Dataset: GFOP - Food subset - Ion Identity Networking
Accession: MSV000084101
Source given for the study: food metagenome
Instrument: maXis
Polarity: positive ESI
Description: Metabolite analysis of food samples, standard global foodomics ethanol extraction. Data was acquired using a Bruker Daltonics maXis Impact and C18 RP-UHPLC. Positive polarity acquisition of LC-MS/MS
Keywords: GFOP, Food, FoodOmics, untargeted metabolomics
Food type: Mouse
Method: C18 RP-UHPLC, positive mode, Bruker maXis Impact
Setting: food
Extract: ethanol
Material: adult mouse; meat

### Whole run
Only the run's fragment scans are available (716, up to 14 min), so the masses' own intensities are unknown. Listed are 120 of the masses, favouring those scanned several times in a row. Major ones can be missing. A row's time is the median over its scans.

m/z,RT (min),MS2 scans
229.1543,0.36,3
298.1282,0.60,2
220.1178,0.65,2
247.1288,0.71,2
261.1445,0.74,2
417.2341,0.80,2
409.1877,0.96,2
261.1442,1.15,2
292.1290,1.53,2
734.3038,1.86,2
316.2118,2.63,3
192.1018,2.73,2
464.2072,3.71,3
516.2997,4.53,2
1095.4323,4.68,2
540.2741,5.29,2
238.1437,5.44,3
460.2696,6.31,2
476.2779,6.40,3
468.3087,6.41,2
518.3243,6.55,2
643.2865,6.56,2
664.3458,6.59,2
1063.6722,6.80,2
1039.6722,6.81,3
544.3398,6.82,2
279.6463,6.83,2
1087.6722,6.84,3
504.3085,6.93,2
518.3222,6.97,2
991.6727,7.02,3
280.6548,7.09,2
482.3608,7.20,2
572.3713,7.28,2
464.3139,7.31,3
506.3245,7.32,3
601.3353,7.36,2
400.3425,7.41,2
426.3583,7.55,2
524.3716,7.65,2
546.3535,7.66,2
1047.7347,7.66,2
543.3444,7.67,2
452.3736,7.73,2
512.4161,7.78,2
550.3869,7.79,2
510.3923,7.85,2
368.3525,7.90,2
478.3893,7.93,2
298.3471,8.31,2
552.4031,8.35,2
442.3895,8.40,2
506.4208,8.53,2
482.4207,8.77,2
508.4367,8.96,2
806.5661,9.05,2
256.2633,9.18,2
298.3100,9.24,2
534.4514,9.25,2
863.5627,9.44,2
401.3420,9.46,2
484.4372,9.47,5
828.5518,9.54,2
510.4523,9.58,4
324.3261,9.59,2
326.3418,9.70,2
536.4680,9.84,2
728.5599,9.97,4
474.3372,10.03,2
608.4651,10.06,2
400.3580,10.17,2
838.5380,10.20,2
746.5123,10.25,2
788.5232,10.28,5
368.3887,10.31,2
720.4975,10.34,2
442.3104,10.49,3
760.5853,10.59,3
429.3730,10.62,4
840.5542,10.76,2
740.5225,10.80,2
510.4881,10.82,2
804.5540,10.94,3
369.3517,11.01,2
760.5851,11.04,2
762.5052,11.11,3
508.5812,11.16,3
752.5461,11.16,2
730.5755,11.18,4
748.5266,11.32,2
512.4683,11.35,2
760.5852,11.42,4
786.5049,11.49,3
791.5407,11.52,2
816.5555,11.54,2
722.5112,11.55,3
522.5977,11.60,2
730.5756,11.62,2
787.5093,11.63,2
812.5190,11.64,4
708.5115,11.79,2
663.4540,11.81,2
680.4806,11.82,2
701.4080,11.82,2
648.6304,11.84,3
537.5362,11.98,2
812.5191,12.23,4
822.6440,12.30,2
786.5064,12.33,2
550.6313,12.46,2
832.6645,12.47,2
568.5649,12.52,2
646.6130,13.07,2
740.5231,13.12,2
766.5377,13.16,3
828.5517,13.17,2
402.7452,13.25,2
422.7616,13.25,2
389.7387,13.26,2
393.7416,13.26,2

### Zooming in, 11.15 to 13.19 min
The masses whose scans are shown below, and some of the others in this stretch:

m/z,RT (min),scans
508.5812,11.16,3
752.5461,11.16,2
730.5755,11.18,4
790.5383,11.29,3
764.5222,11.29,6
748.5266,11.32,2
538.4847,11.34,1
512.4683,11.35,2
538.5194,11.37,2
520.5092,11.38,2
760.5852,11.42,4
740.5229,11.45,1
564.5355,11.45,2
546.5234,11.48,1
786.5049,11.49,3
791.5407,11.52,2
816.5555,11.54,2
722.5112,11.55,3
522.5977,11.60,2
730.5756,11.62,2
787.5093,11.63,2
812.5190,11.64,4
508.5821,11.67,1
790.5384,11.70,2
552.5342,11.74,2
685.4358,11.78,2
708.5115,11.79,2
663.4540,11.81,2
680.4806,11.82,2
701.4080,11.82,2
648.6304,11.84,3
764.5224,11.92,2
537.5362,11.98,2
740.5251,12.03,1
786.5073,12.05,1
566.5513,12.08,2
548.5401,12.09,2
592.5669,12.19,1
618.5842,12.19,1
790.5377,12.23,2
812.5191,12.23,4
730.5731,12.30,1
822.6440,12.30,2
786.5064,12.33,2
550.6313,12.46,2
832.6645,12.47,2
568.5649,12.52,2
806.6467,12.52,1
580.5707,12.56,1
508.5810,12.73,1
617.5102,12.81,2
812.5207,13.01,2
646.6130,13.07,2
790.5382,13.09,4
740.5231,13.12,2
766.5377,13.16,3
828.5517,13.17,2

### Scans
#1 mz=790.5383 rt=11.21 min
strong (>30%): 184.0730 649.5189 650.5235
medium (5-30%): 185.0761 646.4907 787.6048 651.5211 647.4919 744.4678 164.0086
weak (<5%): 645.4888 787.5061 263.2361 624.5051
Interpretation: The ion is C45H77NO8P+. (p = 1.00).
Peak assignments:
184.0730 C5H15NO4P+
645.4888 C43H65O4+
649.5189 C43H69O4+

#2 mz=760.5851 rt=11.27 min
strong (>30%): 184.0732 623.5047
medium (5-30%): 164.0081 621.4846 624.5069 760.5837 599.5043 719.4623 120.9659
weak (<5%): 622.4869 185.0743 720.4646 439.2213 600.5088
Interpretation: Fragments are those of a phosphatidylcholine. Mass fits PC 34:1, C42H82NO8P, as [M+H]+.
Peak assignments:
184.0732 C5H15NO4P+
599.5043 C39H67O4+
621.4846 C34H70O7P+
623.5047 C41H67O4+
760.5837 C42H83NO8P+ precursor

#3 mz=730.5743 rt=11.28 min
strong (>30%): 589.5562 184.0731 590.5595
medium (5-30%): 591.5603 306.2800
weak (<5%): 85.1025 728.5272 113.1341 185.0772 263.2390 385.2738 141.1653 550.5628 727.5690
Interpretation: The ion is C41H81NO7P+. (p = 0.99).
Peak assignments:
184.0731 C5H15NO4P+
306.2800 C20H36NO+
589.5562 C39H73O3+

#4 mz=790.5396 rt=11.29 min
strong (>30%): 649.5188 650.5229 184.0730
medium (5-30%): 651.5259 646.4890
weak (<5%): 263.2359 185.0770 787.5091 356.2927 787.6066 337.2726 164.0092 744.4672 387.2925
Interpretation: The ion is C45H77NO8P+. (p = 1.00).
Peak assignments:
184.0730 C5H15NO4P+
649.5188 C43H69O4+

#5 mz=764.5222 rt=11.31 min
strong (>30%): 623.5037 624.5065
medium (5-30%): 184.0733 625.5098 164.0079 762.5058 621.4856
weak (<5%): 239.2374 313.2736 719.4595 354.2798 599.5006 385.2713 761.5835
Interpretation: The ion is C43H75NO8P+. (p = 0.99).
Peak assignments:
184.0733 C5H15NO4P+
239.2374 C16H31O+
313.2736 C19H37O3+
621.4856 C34H70O7P+
623.5037 C41H67O4+

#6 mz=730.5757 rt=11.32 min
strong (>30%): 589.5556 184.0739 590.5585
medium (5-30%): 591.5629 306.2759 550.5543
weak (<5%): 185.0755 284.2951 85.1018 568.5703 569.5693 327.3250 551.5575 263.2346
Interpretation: The ion is C41H81NO7P+. (p = 0.99). Likely class: Glycerophospholipids.
Peak assignments:
184.0739 C5H15NO4P+
284.2951 C18H38NO+
589.5556 C39H73O3+

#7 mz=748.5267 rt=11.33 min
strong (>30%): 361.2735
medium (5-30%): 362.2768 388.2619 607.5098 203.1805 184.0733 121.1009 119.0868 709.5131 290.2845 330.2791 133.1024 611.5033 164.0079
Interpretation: The ion is C43H75NO7P+. (p = 1.00).
Peak assignments:
121.1009 C9H13+
184.0733 C5H15NO4P+
203.1805 C15H23+
290.2845 C20H36N+
330.2791 C22H36NO+
361.2735 C23H37O3+
388.2619 C20H39NO4P+
607.5098 C41H67O3+

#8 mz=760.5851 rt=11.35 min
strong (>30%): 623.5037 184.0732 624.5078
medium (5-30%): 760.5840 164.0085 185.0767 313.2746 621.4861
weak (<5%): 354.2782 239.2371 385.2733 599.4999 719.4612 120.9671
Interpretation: Level 3: PC 34:1 | C42H82NO8P | [M+H]+. Sum composition; the individual chains are not resolved.
Peak assignments:
184.0732 C5H15NO4P+
239.2371 C16H31O+
313.2746 C19H37O3+
354.2782 C17H41NO4P+
621.4861 C34H70O7P+
760.5840 C42H83NO8P+ precursor

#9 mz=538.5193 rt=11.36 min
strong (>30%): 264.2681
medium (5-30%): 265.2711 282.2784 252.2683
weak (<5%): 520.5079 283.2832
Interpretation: Level 3: Cer 18:1;O2/16:0 | C34H67NO3 | [M+H]+.
Peak assignments:
252.2683 C17H34N+
264.2681 C18H34N+

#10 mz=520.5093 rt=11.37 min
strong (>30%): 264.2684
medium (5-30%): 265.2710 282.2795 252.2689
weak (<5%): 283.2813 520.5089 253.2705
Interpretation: Comes out with scan 9, and the two masses fit one molecule, C34H67NO3, as [M+H]+ there and [M+H-H2O]+ here. The fragments point to ceramide: Cer 18:1;O2/16:0, C34H67NO3, [M+H-H2O]+.
Peak assignments:
252.2689 C17H34N+
264.2684 C18H34N+
282.2795 C18H36NO+
520.5089 C34H66NO2+ precursor

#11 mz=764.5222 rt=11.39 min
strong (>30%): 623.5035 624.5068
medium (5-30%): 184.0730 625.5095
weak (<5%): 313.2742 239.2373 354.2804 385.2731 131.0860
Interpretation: The ion is C43H75NO8P+. (p = 0.99).
Peak assignments:
184.0730 C5H15NO4P+
239.2373 C16H31O+
313.2742 C19H37O3+
354.2804 C24H36NO+
623.5035 C41H67O4+

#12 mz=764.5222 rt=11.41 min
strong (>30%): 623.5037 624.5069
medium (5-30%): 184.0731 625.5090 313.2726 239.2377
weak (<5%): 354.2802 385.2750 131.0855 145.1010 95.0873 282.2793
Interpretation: The ion is C43H75NO8P+. (p = 0.99). Likely class: Glycerophospholipids.
Peak assignments:
184.0731 C5H15NO4P+
239.2377 C16H31O+
354.2802 C24H36NO+
623.5037 C41H67O4+

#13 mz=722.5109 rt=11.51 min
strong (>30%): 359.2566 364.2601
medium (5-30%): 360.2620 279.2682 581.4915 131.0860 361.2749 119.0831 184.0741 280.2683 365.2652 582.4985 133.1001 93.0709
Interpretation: Mass differences fit C2H8NO4P to 581.4915. Low-mass fragments fit 131.0860 C10H11+. Formula: undetermined. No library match.

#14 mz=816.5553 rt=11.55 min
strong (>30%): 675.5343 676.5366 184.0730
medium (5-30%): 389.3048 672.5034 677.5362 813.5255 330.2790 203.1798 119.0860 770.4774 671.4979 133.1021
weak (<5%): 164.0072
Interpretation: Best ion formula, uncertain: C47H79NO8P+. (p = 0.71).
Peak assignments:
119.0860 C9H11+
133.1021 C10H13+
184.0730 C5H15NO4P+
203.1798 C15H23+
330.2790 C22H36NO+
389.3048 C25H41O3+

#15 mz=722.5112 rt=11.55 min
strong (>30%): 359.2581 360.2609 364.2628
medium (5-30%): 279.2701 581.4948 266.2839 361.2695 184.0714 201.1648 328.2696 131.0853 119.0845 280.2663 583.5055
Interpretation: The ion is C41H73NO7P+. (p = 1.00).
Peak assignments:
131.0853 C10H11+
201.1648 C15H21+
266.2839 C18H36N+
359.2581 C23H35O3+
581.4948 C39H65O3+

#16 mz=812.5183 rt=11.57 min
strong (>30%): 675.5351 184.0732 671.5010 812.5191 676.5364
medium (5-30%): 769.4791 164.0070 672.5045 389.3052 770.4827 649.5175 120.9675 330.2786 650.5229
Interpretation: Best ion formula, uncertain: C45H76NNaO8P+. (p = 0.56).
Peak assignments:
330.2786 C22H36NO+
389.3052 C25H41O3+
671.5010 C43H68NaO4+
675.5351 C43H72NaO4+
769.4791 C43H71NaO8P+ (loss of C2H5N)
812.5191 C45H76NNaO8P+ precursor

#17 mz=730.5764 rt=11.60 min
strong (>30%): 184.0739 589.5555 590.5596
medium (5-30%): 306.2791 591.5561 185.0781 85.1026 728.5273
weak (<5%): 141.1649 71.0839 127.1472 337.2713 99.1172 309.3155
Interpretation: The ion is best explained as C41H81NO7P+.
Peak assignments:
141.1649 C10H21+
184.0739 C5H15NO4P+
306.2791 C20H36NO+
589.5555 C39H73O3+

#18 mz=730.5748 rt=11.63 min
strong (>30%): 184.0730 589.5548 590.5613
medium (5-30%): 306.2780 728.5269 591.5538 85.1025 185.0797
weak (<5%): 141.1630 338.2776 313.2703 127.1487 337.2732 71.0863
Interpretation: The ion is C41H81NO7P+. (p = 0.99).
Peak assignments:
141.1630 C10H21+
184.0730 C5H15NO4P+
589.5548 C39H73O3+

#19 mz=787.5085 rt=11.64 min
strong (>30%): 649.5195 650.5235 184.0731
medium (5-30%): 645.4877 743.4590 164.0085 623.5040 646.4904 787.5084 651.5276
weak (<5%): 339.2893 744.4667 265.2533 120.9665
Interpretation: Best ion formula, uncertain: C43H74NNaO8P+. What was isolated is the M+1 isotope of that ion. (p = 0.72)

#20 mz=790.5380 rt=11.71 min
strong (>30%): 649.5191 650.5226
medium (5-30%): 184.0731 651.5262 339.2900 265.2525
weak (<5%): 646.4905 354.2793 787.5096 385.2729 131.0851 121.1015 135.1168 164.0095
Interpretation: The ion is C45H77NO8P+. (p = 0.99).
Peak assignments:
184.0731 C5H15NO4P+
265.2525 C18H33O+
339.2900 C21H39O3+
354.2793 C24H36NO+
649.5191 C43H69O4+

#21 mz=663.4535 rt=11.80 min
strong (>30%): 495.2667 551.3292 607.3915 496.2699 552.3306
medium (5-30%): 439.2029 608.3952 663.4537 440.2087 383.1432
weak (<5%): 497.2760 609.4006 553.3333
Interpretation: Level 2: Tris(2,4-di-tert-butylphenyl)phosphate | C42H63O4P | [M+H]+ | c1cc(OP(=O)(Oc2ccc(C(C)(C)C)cc2C(C)(C)C)Oc2ccc(C(C)(C)C)cc2C(C)(C)C)c(C(C)(C)C)cc1C(C)(C)C.
Peak assignments:
439.2029 C26H32O4P+
495.2667 C30H40O4P+
551.3292 C34H48O4P+
607.3915 C38H56O4P+ (loss of C4H8)
663.4537 C42H64O4P+ precursor

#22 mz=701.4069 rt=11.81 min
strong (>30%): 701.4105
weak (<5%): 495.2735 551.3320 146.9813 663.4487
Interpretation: Comes out with scan 21, and together they fit one molecule, C42H63O4P, as [M+H]+ there and [M+K]+ here. So this ion is probably C42H63KO4P+.

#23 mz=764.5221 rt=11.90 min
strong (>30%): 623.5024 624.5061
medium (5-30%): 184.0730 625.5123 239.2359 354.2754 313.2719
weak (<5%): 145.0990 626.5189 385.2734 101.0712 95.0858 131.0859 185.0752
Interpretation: The ion is C43H75NO8P+.

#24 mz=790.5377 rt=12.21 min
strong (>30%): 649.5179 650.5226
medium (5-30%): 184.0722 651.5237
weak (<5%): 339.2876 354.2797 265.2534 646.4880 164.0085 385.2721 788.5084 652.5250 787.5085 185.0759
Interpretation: The ion is C45H77NO8P+.

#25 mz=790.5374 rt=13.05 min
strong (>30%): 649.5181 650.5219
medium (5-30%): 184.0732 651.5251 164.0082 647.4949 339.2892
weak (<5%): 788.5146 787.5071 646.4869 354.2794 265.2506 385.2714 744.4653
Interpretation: The ion is C45H77NO8P+.

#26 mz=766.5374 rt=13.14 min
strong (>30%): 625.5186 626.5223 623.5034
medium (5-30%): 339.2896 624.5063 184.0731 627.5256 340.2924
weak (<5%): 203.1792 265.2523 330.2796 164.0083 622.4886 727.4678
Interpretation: The ion is C43H77NO8P+.

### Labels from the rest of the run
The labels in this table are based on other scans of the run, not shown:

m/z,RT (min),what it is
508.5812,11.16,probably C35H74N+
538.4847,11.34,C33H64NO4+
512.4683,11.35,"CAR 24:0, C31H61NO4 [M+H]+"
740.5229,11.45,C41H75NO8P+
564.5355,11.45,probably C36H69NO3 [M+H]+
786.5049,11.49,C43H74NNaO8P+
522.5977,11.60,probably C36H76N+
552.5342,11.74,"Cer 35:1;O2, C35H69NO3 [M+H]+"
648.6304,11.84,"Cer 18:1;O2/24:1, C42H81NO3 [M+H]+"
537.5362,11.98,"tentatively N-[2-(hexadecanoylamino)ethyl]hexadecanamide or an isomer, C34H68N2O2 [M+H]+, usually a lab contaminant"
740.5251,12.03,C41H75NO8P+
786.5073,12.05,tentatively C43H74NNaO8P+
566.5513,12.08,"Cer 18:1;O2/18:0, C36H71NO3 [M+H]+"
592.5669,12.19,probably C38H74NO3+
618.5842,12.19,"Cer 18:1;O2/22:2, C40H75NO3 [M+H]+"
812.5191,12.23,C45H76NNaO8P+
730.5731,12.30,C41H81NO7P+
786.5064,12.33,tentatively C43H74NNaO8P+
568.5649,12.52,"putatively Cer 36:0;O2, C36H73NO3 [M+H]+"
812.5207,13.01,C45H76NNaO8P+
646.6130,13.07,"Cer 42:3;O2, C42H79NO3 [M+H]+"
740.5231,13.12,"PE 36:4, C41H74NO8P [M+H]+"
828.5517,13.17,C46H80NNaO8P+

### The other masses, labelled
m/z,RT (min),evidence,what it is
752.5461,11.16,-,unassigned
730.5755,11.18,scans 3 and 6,C41H81NO7P+
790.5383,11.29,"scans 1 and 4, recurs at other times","C45H77NO8P+ (perhaps background, or a peak's tail)"
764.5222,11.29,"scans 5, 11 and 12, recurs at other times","C43H75NO8P+ (perhaps background, or a peak's tail)"
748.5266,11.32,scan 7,C43H75NO7P+
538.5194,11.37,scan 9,"Cer 18:1;O2/16:0, C34H67NO3 [M+H]+"
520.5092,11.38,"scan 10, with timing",probably [M+H-H2O]+ of the molecule that gives 538.5194 (Cer 18:1;O2/16:0)
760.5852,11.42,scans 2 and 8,"PC 34:1, C42H82NO8P [M+H]+"
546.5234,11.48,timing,probably [M+H-H2O]+ of the molecule that gives 564.5355 (C36H69NO3)
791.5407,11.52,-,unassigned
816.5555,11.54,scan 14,tentatively C47H79NO8P+
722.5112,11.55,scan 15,C41H73NO7P+
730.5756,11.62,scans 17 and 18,C41H81NO7P+
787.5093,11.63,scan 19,perhaps an isotope peak of C43H74NNaO8P+
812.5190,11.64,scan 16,tentatively C45H76NNaO8P+
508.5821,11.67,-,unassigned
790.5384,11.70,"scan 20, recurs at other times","C45H77NO8P+ (perhaps background, or a peak's tail)"
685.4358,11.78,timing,"probably [M+Na]+ of the molecule that gives 663.4540 (putatively Tris(2,4-di-tert-butylphenyl)phosphate), usually a lab contaminant"
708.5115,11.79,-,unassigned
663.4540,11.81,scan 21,"putatively Tris(2,4-di-tert-butylphenyl)phosphate, C42H63O4P [M+H]+, usually a lab contaminant"
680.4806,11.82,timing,"probably [M+NH4]+ of the molecule that gives 663.4540 (putatively Tris(2,4-di-tert-butylphenyl)phosphate), usually a lab contaminant"
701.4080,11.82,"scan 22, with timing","probably [M+K]+ of the molecule that gives 663.4540 (putatively Tris(2,4-di-tert-butylphenyl)phosphate), usually a lab contaminant"
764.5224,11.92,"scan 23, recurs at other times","probably C43H75NO8P+ (perhaps background, or a peak's tail)"
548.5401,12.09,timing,probably [M+H-H2O]+ of the molecule that gives 566.5513 (Cer 18:1;O2/18:0)
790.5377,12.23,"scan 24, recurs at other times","probably C45H77NO8P+ (perhaps background, or a peak's tail)"
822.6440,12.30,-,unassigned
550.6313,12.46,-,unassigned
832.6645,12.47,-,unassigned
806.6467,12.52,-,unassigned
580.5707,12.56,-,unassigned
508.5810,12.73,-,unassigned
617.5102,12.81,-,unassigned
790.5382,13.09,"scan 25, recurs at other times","probably C45H77NO8P+ (perhaps background, or a peak's tail)"
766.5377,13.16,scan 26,probably C43H77NO8P+

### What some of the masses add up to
- At 11.37 min, 2 masses probably come from one molecule, Cer 18:1;O2/16:0 (C34H67NO3): 538.5194 [M+H]+ and 520.5092 [M+H-H2O]+.
- At 11.45 min, 2 masses probably come from one molecule, C36H69NO3: 564.5355 [M+H]+ and 546.5234 [M+H-H2O]+.
- At 11.81 min, 4 masses probably come from one molecule, putatively Tris(2,4-di-tert-butylphenyl)phosphate (C42H63O4P), usually a lab contaminant: 663.4540 [M+H]+, 685.4358 [M+Na]+, 680.4806 [M+NH4]+ and 701.4080 [M+K]+.
- At 12.08 min, 2 masses probably come from one molecule, Cer 18:1;O2/18:0 (C36H71NO3): 566.5513 [M+H]+ and 548.5401 [M+H-H2O]+.